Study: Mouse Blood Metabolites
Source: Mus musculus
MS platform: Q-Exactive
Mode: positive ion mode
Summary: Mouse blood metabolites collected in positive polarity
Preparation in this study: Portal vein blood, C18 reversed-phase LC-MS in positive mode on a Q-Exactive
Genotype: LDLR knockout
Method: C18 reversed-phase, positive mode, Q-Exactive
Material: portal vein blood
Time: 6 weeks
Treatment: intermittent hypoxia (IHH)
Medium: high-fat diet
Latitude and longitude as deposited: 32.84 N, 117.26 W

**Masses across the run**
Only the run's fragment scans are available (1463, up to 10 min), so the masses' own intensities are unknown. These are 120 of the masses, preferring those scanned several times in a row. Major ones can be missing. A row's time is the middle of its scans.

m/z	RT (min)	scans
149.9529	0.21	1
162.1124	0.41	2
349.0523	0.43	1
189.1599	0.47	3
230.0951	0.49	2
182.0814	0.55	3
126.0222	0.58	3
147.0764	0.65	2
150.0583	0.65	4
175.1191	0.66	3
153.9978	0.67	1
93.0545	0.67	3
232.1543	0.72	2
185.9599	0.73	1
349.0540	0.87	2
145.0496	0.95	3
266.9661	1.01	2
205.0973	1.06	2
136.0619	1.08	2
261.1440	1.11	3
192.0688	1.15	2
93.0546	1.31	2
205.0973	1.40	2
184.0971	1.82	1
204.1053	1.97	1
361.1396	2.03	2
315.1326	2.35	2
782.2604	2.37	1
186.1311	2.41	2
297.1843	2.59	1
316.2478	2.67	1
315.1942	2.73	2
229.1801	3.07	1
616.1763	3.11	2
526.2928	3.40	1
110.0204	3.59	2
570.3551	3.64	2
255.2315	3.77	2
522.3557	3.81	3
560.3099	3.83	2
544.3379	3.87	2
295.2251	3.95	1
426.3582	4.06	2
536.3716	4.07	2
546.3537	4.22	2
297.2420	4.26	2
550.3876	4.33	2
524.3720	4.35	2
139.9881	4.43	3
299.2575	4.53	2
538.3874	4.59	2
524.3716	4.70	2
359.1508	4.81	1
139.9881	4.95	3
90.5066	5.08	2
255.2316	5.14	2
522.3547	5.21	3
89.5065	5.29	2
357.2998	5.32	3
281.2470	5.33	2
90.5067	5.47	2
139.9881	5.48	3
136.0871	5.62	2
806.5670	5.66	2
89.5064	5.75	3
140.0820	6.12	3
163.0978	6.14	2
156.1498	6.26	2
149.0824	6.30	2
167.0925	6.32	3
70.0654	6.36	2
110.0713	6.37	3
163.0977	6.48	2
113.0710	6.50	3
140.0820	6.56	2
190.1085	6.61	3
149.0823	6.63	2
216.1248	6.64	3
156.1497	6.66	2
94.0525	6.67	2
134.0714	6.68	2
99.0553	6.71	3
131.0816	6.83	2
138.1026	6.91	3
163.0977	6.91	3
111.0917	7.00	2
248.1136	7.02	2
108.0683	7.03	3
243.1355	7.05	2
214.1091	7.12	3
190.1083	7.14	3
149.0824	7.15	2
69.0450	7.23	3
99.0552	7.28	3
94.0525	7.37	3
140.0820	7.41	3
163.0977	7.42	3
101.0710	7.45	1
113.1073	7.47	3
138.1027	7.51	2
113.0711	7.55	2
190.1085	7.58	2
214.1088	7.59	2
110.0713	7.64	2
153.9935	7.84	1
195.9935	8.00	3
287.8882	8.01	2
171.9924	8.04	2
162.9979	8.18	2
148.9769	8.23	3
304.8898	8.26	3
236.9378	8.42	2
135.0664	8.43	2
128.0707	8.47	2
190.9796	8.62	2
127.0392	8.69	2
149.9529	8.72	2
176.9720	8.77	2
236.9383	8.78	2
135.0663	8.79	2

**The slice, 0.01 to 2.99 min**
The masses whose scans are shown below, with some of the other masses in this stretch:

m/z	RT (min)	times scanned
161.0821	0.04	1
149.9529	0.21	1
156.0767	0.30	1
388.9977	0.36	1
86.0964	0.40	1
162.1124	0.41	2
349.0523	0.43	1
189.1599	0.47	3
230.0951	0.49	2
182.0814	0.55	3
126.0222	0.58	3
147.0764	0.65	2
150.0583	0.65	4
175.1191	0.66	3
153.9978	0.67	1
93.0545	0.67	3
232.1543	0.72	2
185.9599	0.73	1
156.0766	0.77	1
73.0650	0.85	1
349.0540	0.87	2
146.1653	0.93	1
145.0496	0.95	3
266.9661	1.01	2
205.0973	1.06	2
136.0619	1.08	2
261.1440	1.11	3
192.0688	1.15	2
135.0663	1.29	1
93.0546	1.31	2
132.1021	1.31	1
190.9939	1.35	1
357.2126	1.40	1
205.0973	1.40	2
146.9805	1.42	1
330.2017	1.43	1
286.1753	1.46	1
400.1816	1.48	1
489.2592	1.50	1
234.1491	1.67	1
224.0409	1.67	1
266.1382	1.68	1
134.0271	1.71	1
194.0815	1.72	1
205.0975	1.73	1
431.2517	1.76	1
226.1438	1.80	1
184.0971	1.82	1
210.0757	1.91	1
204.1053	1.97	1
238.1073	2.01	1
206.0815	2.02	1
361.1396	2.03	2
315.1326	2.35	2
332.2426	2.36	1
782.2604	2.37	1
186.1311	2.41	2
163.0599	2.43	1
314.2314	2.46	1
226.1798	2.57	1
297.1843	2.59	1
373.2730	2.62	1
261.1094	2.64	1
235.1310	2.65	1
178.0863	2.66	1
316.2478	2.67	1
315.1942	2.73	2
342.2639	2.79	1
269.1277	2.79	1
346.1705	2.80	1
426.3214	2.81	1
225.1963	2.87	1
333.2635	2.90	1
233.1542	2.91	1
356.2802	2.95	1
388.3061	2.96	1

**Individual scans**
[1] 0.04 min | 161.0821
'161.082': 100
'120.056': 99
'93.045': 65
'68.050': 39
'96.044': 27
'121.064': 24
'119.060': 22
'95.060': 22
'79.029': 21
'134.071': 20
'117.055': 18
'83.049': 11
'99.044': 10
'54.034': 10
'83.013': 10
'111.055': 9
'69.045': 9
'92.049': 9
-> Composition C8H9N4+; not identified further. Estimated probability 1.00.
Annotated peaks: 54.034: C3H4N+ | 68.050: C4H6N+ loss of C4H3N3 | 69.045: C3H5N2+ loss of C5H4N2 | 79.029: C4H3N2+ loss of C4H6N2 | 92.049: C6H6N+ loss of C2H3N3 | 93.045: C5H5N2+ loss of C3H4N2 | 95.060: C5H7N2+ loss of C3H2N2 | 119.060: C7H7N2+ loss of CH2N2 | 120.056: C6H6N3+ loss of C2H3N | 121.064: C6H7N3+• | 134.071: C7H8N3+ loss of HCN | 161.082: C8H9N4+ (precursor)

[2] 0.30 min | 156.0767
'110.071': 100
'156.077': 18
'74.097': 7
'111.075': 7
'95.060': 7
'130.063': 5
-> Best structure, with high confidence: histidine, NC(Cc1c[nH]cn1)C(=O)O (C6H9N3O2, [M+H]+). Estimated probability 0.91. Class: Carboxylic acids and derivatives.
Chance of each structure for C6H9N3O2 [M+H]+: histidine, NC(Cc1c[nH]cn1)C(=O)O: 0.91 | none of these: 0.09
Annotated peaks: 95.060: C5H7N2+ loss of CH3NO2 | 110.071: C5H8N3+ histidine immonium | 156.077: C6H10N3O2+ (precursor)

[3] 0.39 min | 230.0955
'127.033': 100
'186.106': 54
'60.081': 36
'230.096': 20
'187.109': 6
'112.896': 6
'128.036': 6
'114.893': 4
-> C9H16N3O2S, seen as [M]+. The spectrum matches Ergothioneine, C[N+](C)(C)C(Cc1c[nH]c(=S)[nH]1)C(=O)O (MSI level 2). Belongs to Organic acids and derivatives > Carboxylic acids and derivatives.
Annotated peaks: 60.081: C3H10N+ protonated trimethylamine | 127.033: C5H7N2S+ | 186.106: C8H16N3S+ loss of CO2 | 230.096: C9H16N3O2S+ (precursor)

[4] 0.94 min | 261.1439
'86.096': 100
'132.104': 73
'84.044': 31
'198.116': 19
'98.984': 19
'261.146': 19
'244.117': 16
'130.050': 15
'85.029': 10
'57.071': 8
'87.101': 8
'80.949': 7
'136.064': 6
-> [M+H]+ of C11H20N2O5; a weak lead is gamma-Glutamylleucine, CC(C)CC(NC(=O)CCC(N)C(=O)O)C(=O)O or something close to it. Estimated probability 0.56. Class: Carboxylic acids and derivatives.
Annotated peaks: 57.071: C4H9+ | 84.044: C4H6NO+ | 85.029: C4H5O2+ | 86.096: C5H12N+ | 130.050: C5H8NO3+ | 244.117: C11H18NO5+ loss of NH3 | 261.146: C11H21N2O5+ (precursor)

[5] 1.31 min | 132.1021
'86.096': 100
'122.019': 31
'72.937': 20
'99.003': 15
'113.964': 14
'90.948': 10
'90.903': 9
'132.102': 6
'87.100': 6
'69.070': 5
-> Likely formula C6H13NO2 ([M+H]+, ion C6H14NO2+). Estimated probability 0.96. Class: Carboxylic acids and derivatives.
Chance of each structure for C6H13NO2 [M+H]+: Leucine, CC(C)CC(N)C(=O)O: 0.28 | Isoleucine, CCC(C)C(N)C(=O)O: 0.12 | Norleucine, CCCCC(N)C(=O)O: 0.05 | none of these: 0.55
Annotated peaks: 69.070: C5H9+ loss of CH5NO2 | 86.096: C5H12N+ loss of CH2O2 | 132.102: C6H14NO2+ (precursor)

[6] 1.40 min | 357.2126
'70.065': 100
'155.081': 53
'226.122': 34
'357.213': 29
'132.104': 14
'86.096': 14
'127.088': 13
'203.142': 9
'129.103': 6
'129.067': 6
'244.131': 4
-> Likely formula C16H28N4O5 ([M+H]+, ion C16H29N4O5+). Estimated probability 0.98. Class: Polypeptides.
Chance of each structure for C16H28N4O5 [M+H]+: CC(C)CC(NC(=O)C(C)NC(=O)CNC(=O)C1CCCN1)C(=O)O (in silico): 0.12 | CCC(C)C(NC(=O)C(C)NC(=O)CNC(=O)C1CCCN1)C(=O)O (in silico): 0.06 | none of these: 0.82
Annotated peaks: 70.065: C4H8N+ | 86.096: C5H12N+ | 129.067: C5H9N2O2+ | 129.103: C6H13N2O+ | 155.081: C7H11N2O2+ | 203.142: C14H19O+ | 226.122: C15H16NO+ | 357.213: C16H29N4O5+ (precursor)

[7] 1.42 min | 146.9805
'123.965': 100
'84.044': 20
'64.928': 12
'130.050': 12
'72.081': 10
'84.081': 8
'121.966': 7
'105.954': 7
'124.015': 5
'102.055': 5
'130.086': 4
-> Reads as inorganic or metal-containing ion. Estimated probability 0.80.

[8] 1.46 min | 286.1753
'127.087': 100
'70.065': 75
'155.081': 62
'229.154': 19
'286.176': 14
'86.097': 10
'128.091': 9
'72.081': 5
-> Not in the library, but it fragments like diprotin A (CCC(C)C(N)C(=O)N1CCCC1C(=O)NC(C(=O)O)C(C)CC) offset by -56.0626 = -C4H8. (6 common, 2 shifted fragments) Formula C13H23N3O4, [M+H]+. The scaffold is a hypothesis.
Annotated peaks: 70.065: C4H8N+ | 72.081: C4H10N+ | 86.097: C5H12N+ | 127.087: C6H11N2O+ | 155.081: C7H11N2O2+ | 229.154: C11H21N2O3+ loss of C2H3NO | 286.176: C13H24N3O4+ (precursor)

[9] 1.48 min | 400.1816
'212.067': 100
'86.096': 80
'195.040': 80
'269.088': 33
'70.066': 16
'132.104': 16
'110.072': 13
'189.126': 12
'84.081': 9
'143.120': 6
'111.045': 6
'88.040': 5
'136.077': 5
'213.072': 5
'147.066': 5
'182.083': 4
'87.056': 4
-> Best ion formula, uncertain: C16H26N5O7+. Estimated probability 0.53.
Annotated peaks: 70.066: C4H8N+ | 84.081: C5H10N+ | 86.096: C5H12N+ | 87.056: C3H7N2O+ | 88.040: C3H6NO2+ | 111.045: C6H7O2+ | 147.066: C7H7N4+ | 189.126: C11H15N3+• | 195.040: C8H7N2O4+ | 212.067: C8H10N3O4+ | 269.088: C10H13N4O5+

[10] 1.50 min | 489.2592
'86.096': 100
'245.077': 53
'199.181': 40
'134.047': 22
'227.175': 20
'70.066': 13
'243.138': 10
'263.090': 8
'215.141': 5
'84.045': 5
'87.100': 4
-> Composition C21H37N4O9+; not identified further. Estimated probability 0.99.
Annotated peaks: 70.066: C4H8N+ | 84.045: C4H6NO+ | 86.096: C5H12N+ | 134.047: C7H6N2O+• | 199.181: C11H23N2O+ | 227.175: C12H23N2O2+ | 243.138: C16H19O2+ | 245.077: C9H13N2O6+

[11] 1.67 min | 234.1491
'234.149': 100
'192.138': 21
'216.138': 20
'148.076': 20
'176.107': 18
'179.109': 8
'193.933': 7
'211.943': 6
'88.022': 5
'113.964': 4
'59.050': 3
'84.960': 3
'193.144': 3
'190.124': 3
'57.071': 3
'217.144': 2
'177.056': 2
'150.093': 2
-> Composition C14H20NO2+; not identified further. Estimated probability 0.98.
Annotated peaks: 57.071: C4H9+ | 59.050: C3H7O+ | 148.076: C9H10NO+ loss of C5H10O | 176.107: C11H14NO+ loss of C3H6O | 192.138: C12H18NO+ loss of C2H2O | 216.138: C14H18NO+ loss of H2O | 234.149: C14H20NO2+ (precursor)

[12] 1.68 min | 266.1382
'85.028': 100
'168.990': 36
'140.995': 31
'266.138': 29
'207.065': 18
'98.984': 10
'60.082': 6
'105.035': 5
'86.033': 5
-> Composition C14H20NO4+; not identified further. Estimated probability 1.00.
Annotated peaks: 60.082: C3H10N+ | 85.028: C4H5O2+ | 105.035: C7H5O+ | 207.065: C11H11O4+ loss of C3H9N | 266.138: C14H20NO4+ (precursor)

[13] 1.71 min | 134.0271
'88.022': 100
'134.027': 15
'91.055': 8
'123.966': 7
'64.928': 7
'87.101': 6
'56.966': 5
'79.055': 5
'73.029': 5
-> Composition C4H8NO2S+; not identified further. Possibly formed in the source. Estimated probability 0.91.
Annotated peaks: 73.029: C3H5O2+ loss of CH3NS | 88.022: C3H6NS+ loss of CH2O2 | 134.027: C4H8NO2S+ (precursor)

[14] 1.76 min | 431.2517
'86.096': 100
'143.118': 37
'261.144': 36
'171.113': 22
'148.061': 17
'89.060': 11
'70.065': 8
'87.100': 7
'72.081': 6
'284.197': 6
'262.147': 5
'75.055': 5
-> Likely formula C19H34N4O7 ([M+H]+, ion C19H35N4O7+). Estimated probability 0.98.
Chance of each structure for C19H34N4O7 [M+H]+: CCC(C)C(NC(=O)CN)C(=O)NC(C(=O)NC(CCC(=O)O)C(=O)O)C(C)CC (in silico): 0.08 | CCC(C)C(NC(=O)CN)C(=O)NC(CC(C)C)C(=O)NC(CCC(=O)O)C(=O)O (in silico): 0.04 | CC(C)CC(N)C(=O)NCC(=O)NC(CC(C)C)C(=O)NC(CCC(=O)O)C(=O)O: 0.04 | none of these: 0.84
Annotated peaks: 70.065: C4H8N+ | 72.081: C4H10N+ | 75.055: C2H7N2O+ | 86.096: C5H12N+ | 89.060: C4H9O2+ | 143.118: C7H15N2O+ | 148.061: C5H10NO4+ | 171.113: C8H15N2O2+ | 261.144: C11H21N2O5+ | 284.197: C14H26N3O3+

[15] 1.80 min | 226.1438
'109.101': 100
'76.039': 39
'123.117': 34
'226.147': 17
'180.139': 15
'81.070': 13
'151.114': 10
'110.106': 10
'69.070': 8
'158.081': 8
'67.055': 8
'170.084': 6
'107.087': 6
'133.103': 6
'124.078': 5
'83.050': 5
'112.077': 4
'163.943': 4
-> Composition C12H20NO3+; not identified further. Estimated probability 1.00. Class: Carboxylic acids and derivatives.
Annotated peaks: 67.055: C5H7+ | 69.070: C5H9+ | 76.039: C2H6NO2+ | 81.070: C6H9+ | 83.050: C5H7O+ | 107.087: C8H11+ | 109.101: C8H13+ | 112.077: C6H10NO+ | 123.117: C9H15+ | 158.081: C7H12NO3+ loss of C5H8 | 180.139: C11H18NO+ loss of CH2O2

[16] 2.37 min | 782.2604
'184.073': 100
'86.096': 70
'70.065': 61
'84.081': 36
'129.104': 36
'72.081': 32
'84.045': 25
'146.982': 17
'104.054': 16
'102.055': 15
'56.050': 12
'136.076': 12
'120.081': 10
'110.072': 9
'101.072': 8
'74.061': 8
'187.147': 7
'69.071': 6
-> Small ions: 136.076 C8H10NO+, 120.081 C8H10N+, 102.055 C4H8NO2+, 101.072 C4H9N2O+, 86.096 C5H12N+, 84.081 C5H10N+, 84.045 C4H6NO+, 74.061 C3H8NO+, 72.081 C4H10N+, 70.065 C4H8N+, 69.071 C5H9+, 56.050 C3H6N+. Commonly read as 84.081 (lysine or pipecolate immonium), 84.045 (glutamate or glutamine fragment), 70.065 (proline immonium), though other structures fit.

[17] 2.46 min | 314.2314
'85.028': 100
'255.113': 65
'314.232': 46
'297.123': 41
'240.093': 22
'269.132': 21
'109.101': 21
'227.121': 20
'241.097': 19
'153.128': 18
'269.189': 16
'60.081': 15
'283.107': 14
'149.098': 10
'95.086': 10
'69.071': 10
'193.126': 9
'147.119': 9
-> Best ion formula, uncertain: C17H32NO4+. Some main peaks are unassigned, so the spectrum may be mixed.

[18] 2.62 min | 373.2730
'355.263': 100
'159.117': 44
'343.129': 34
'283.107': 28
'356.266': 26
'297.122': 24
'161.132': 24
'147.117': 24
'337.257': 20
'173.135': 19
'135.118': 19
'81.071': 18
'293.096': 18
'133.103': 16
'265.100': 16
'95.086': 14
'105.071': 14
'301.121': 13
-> Composition C24H37O3+; not identified further. Estimated probability 1.00. Class: Steroids and steroid derivatives.
Chance of each structure for C24H38O4 [M+H-H2O]+: 3a,7k-chenodeoxy-cholic-acid, CC(CCC(=O)O)C1CCC2C3C(=O)CC4CC(O)CCC4(C)C3CCC12C: 0.11 | none of these: 0.89
Annotated peaks: 81.071: C6H9+ | 95.086: C7H11+ | 105.071: C8H9+ | 147.117: C11H15+ | 159.117: C12H15+ | 161.132: C12H17+ | 355.263: C24H35O2+ loss of H2O

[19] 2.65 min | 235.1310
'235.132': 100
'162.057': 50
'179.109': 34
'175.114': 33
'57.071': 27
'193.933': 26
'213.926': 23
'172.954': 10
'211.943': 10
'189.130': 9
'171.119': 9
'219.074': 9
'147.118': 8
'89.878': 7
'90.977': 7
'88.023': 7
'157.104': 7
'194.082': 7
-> Best ion formula, uncertain: C12H20NaO3+. This ion alone may not settle the call.

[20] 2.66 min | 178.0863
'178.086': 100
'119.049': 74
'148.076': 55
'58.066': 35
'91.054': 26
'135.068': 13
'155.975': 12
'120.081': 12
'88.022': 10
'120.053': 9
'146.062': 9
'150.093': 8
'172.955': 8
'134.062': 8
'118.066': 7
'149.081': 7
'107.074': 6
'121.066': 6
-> Composition C10H12NO2+; not identified further. Estimated probability 0.94.
Annotated peaks: 58.066: C3H8N+ | 91.054: C7H7+ loss of C3H5NO2 | 119.049: C8H7O+ loss of C2H5NO | 120.081: C8H10N+ loss of C2H2O2 | 135.068: C8H9NO+• | 148.076: C9H10NO+ loss of CH2O | 178.086: C10H12NO2+ (precursor)

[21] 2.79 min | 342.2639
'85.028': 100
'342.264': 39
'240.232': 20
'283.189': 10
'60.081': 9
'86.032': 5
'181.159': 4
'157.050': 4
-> Fragments are those of a acylcarnitine. Mass fits CAR 12:1, C19H35NO4, as [M+H]+.
Annotated peaks: 60.081: C3H10N+ | 85.028: C4H5O2+ | 157.050: C7H9O4+ | 181.159: C12H21O+ | 240.232: C15H30NO+ | 283.189: C16H27O4+ loss of C3H9N | 342.264: C19H36NO4+ (precursor)

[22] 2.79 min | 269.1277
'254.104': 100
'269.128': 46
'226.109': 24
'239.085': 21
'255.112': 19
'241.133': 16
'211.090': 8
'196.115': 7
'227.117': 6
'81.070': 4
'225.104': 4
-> Likely formula C16H16N2O2 ([M+H]+, ion C16H17N2O2+). Estimated probability 0.93.
Chance of each structure for C16H16N2O2 [M+H]+: C=C1C=C(C)c2cc3c(C)cc(O)nc3c(O)c2N1C: 0.17 | CC1=CC(C)N2C(=O)C3=C4C(C)=CC(C)N4C(=O)C3=C12: 0.08 | CC1=C(C)CC2=C(C1)C(=O)c1nc(C)c(C)nc1C2=O: 0.08 | CC1(C)C(=O)Nc2cc3c4c([nH]c3cc21)C(=O)CCC4 (in silico): 0.03 | none of these: 0.64
Annotated peaks: 81.070: C6H9+ | 225.104: C14H13N2O+ loss of C2H4O | 226.109: C14H14N2O+• | 227.117: C14H15N2O+ loss of C2H2O | 241.133: C15H17N2O+ loss of CO | 254.104: C15H14N2O2+• | 255.112: C15H15N2O2+ loss of CH2 | 269.128: C16H17N2O2+ (precursor)

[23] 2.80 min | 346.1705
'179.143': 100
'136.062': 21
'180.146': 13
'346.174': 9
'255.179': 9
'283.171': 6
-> Composition C16H28NO5S+; not identified further. Estimated probability 0.92.
Annotated peaks: 179.143: C12H19O+ | 255.179: C15H27OS+ loss of CHNO4

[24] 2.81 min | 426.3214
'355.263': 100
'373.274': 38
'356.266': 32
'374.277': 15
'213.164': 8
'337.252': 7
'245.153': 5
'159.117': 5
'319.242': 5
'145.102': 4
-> Putatively cholic acid (C24H40O5, [M+NH4]+): CC(CCC(=O)O)C1CCC2C3C(O)CC4CC(O)CCC4(C)C3CC(O)C12C. Class: Steroids and steroid derivatives.
Annotated peaks: 145.102: C11H13+ | 159.117: C12H15+ | 213.164: C16H21+ | 337.252: C24H33O+ | 355.263: C24H35O2+ | 373.274: C24H37O3+ loss of 2 H2O + NH3

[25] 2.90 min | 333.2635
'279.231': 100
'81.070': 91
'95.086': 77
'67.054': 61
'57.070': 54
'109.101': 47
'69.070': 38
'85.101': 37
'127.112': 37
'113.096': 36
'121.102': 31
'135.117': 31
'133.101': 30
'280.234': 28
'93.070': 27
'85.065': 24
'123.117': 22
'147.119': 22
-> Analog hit: FA 18:1;O2 | [M+H]+ | delta +18.0106 | +H2O. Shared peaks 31, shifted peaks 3. Ion formula C18H37O5+. Probably water added: a hydrated form, or a less dehydrated ion of the same compound; the site is not known. Treat the relationship as a lead only.
Annotated peaks: 57.070: C4H9+ | 67.054: C5H7+ | 69.070: C5H9+ | 81.070: C6H9+ | 85.065: C5H9O+ | 85.101: C6H13+ | 93.070: C7H9+ | 95.086: C7H11+ | 109.101: C8H13+ | 113.096: C7H13O+ | 121.102: C9H13+ | 123.117: C9H15+ | 127.112: C8H15O+ | 133.101: C10H13+ | 135.117: C10H15+ | 279.231: C18H31O2+ loss of 3 H2O

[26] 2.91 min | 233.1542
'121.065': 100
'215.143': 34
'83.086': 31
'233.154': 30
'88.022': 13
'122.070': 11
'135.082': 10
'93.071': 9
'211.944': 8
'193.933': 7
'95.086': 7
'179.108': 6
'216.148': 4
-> Composition C15H21O2+; not identified further. Estimated probability 1.00.
Annotated peaks: 83.086: C6H11+ | 93.071: C7H9+ | 95.086: C7H11+ | 121.065: C8H9O+ | 179.108: C11H15O2+ loss of C4H6 | 215.143: C15H19O+ loss of H2O | 233.154: C15H21O2+ (precursor)

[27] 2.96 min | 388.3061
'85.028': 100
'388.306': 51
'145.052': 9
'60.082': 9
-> Fragments are those of a acylcarnitine. Mass fits CAR 14:0;O, C21H41NO5, as [M+H]+.
Annotated peaks: 60.082: C3H10N+ | 85.028: C4H5O2+ | 388.306: C21H42NO5+ (precursor)

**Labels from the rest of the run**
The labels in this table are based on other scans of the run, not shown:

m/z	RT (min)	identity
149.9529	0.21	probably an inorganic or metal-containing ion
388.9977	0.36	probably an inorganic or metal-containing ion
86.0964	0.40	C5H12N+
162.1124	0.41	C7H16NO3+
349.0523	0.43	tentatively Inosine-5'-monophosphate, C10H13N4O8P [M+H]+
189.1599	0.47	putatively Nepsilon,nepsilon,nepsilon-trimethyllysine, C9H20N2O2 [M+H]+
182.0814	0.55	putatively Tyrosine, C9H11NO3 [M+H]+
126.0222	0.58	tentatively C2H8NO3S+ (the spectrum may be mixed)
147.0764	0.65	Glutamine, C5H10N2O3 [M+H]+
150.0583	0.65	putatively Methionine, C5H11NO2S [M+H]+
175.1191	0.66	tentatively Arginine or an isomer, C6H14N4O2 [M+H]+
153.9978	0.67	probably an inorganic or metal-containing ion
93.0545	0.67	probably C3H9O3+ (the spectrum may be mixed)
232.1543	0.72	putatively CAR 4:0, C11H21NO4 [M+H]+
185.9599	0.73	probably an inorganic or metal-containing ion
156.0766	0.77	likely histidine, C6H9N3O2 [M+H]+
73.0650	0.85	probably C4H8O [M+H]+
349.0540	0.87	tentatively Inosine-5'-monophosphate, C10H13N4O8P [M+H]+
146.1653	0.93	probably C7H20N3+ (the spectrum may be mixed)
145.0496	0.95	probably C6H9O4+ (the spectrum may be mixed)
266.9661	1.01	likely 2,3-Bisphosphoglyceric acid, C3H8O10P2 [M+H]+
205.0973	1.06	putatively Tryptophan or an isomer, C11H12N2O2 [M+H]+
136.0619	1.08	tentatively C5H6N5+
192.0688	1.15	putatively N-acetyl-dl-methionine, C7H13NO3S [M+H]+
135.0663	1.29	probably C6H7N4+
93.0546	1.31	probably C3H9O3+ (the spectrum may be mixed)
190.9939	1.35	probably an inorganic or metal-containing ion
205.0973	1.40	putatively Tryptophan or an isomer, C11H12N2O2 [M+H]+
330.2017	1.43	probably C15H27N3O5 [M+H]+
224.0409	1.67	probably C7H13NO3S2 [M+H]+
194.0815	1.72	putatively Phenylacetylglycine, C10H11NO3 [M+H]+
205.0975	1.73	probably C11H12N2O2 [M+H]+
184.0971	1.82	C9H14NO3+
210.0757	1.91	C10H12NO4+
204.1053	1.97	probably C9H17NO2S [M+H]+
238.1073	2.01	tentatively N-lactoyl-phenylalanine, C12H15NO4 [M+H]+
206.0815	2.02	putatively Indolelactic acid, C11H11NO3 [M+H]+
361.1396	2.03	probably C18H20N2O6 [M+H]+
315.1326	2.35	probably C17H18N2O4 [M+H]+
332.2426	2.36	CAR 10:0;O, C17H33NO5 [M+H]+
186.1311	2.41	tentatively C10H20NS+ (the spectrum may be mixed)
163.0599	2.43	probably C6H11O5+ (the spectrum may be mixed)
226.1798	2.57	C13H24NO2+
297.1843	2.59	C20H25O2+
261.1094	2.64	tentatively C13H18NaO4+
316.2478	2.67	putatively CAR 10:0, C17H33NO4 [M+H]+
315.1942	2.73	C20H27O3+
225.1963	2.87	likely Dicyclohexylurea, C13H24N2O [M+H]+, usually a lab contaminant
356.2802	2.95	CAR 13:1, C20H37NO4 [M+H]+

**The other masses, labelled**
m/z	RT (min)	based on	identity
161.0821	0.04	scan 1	C8H9N4+
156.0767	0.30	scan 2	histidine, C6H9N3O2 [M+H]+
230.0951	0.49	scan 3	putatively Ergothioneine, C9H16N3O2S [M]+
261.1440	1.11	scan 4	tentatively gamma-Glutamylleucine or an isomer, C11H20N2O5 [M+H]+
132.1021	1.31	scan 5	probably C6H13NO2 [M+H]+
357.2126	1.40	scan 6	probably C16H28N4O5 [M+H]+
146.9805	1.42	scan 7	probably an inorganic or metal-containing ion
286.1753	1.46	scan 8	probably C13H23N3O4 [M+H]+
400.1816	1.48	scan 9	tentatively C16H26N5O7+
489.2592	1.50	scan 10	C21H37N4O9+
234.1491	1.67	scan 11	C14H20NO2+
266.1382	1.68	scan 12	C14H20NO4+
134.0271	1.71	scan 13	probably C4H8NO2S+
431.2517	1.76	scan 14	probably C19H34N4O7 [M+H]+
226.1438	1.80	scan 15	C12H20NO3+
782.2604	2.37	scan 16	unknown
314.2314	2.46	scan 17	tentatively C17H32NO4+ (the spectrum may be mixed)
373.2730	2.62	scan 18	C24H37O3+
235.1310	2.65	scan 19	tentatively C12H20NaO3+
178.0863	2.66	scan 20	C10H12NO2+
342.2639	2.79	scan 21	CAR 12:1, C19H35NO4 [M+H]+
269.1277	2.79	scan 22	probably C16H16N2O2 [M+H]+
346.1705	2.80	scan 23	C16H28NO5S+
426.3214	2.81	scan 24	putatively cholic acid, C24H40O5 [M+NH4]+
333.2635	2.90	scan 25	C18H37O5+
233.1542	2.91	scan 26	C15H21O2+
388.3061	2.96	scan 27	CAR 14:0;O, C21H41NO5 [M+H]+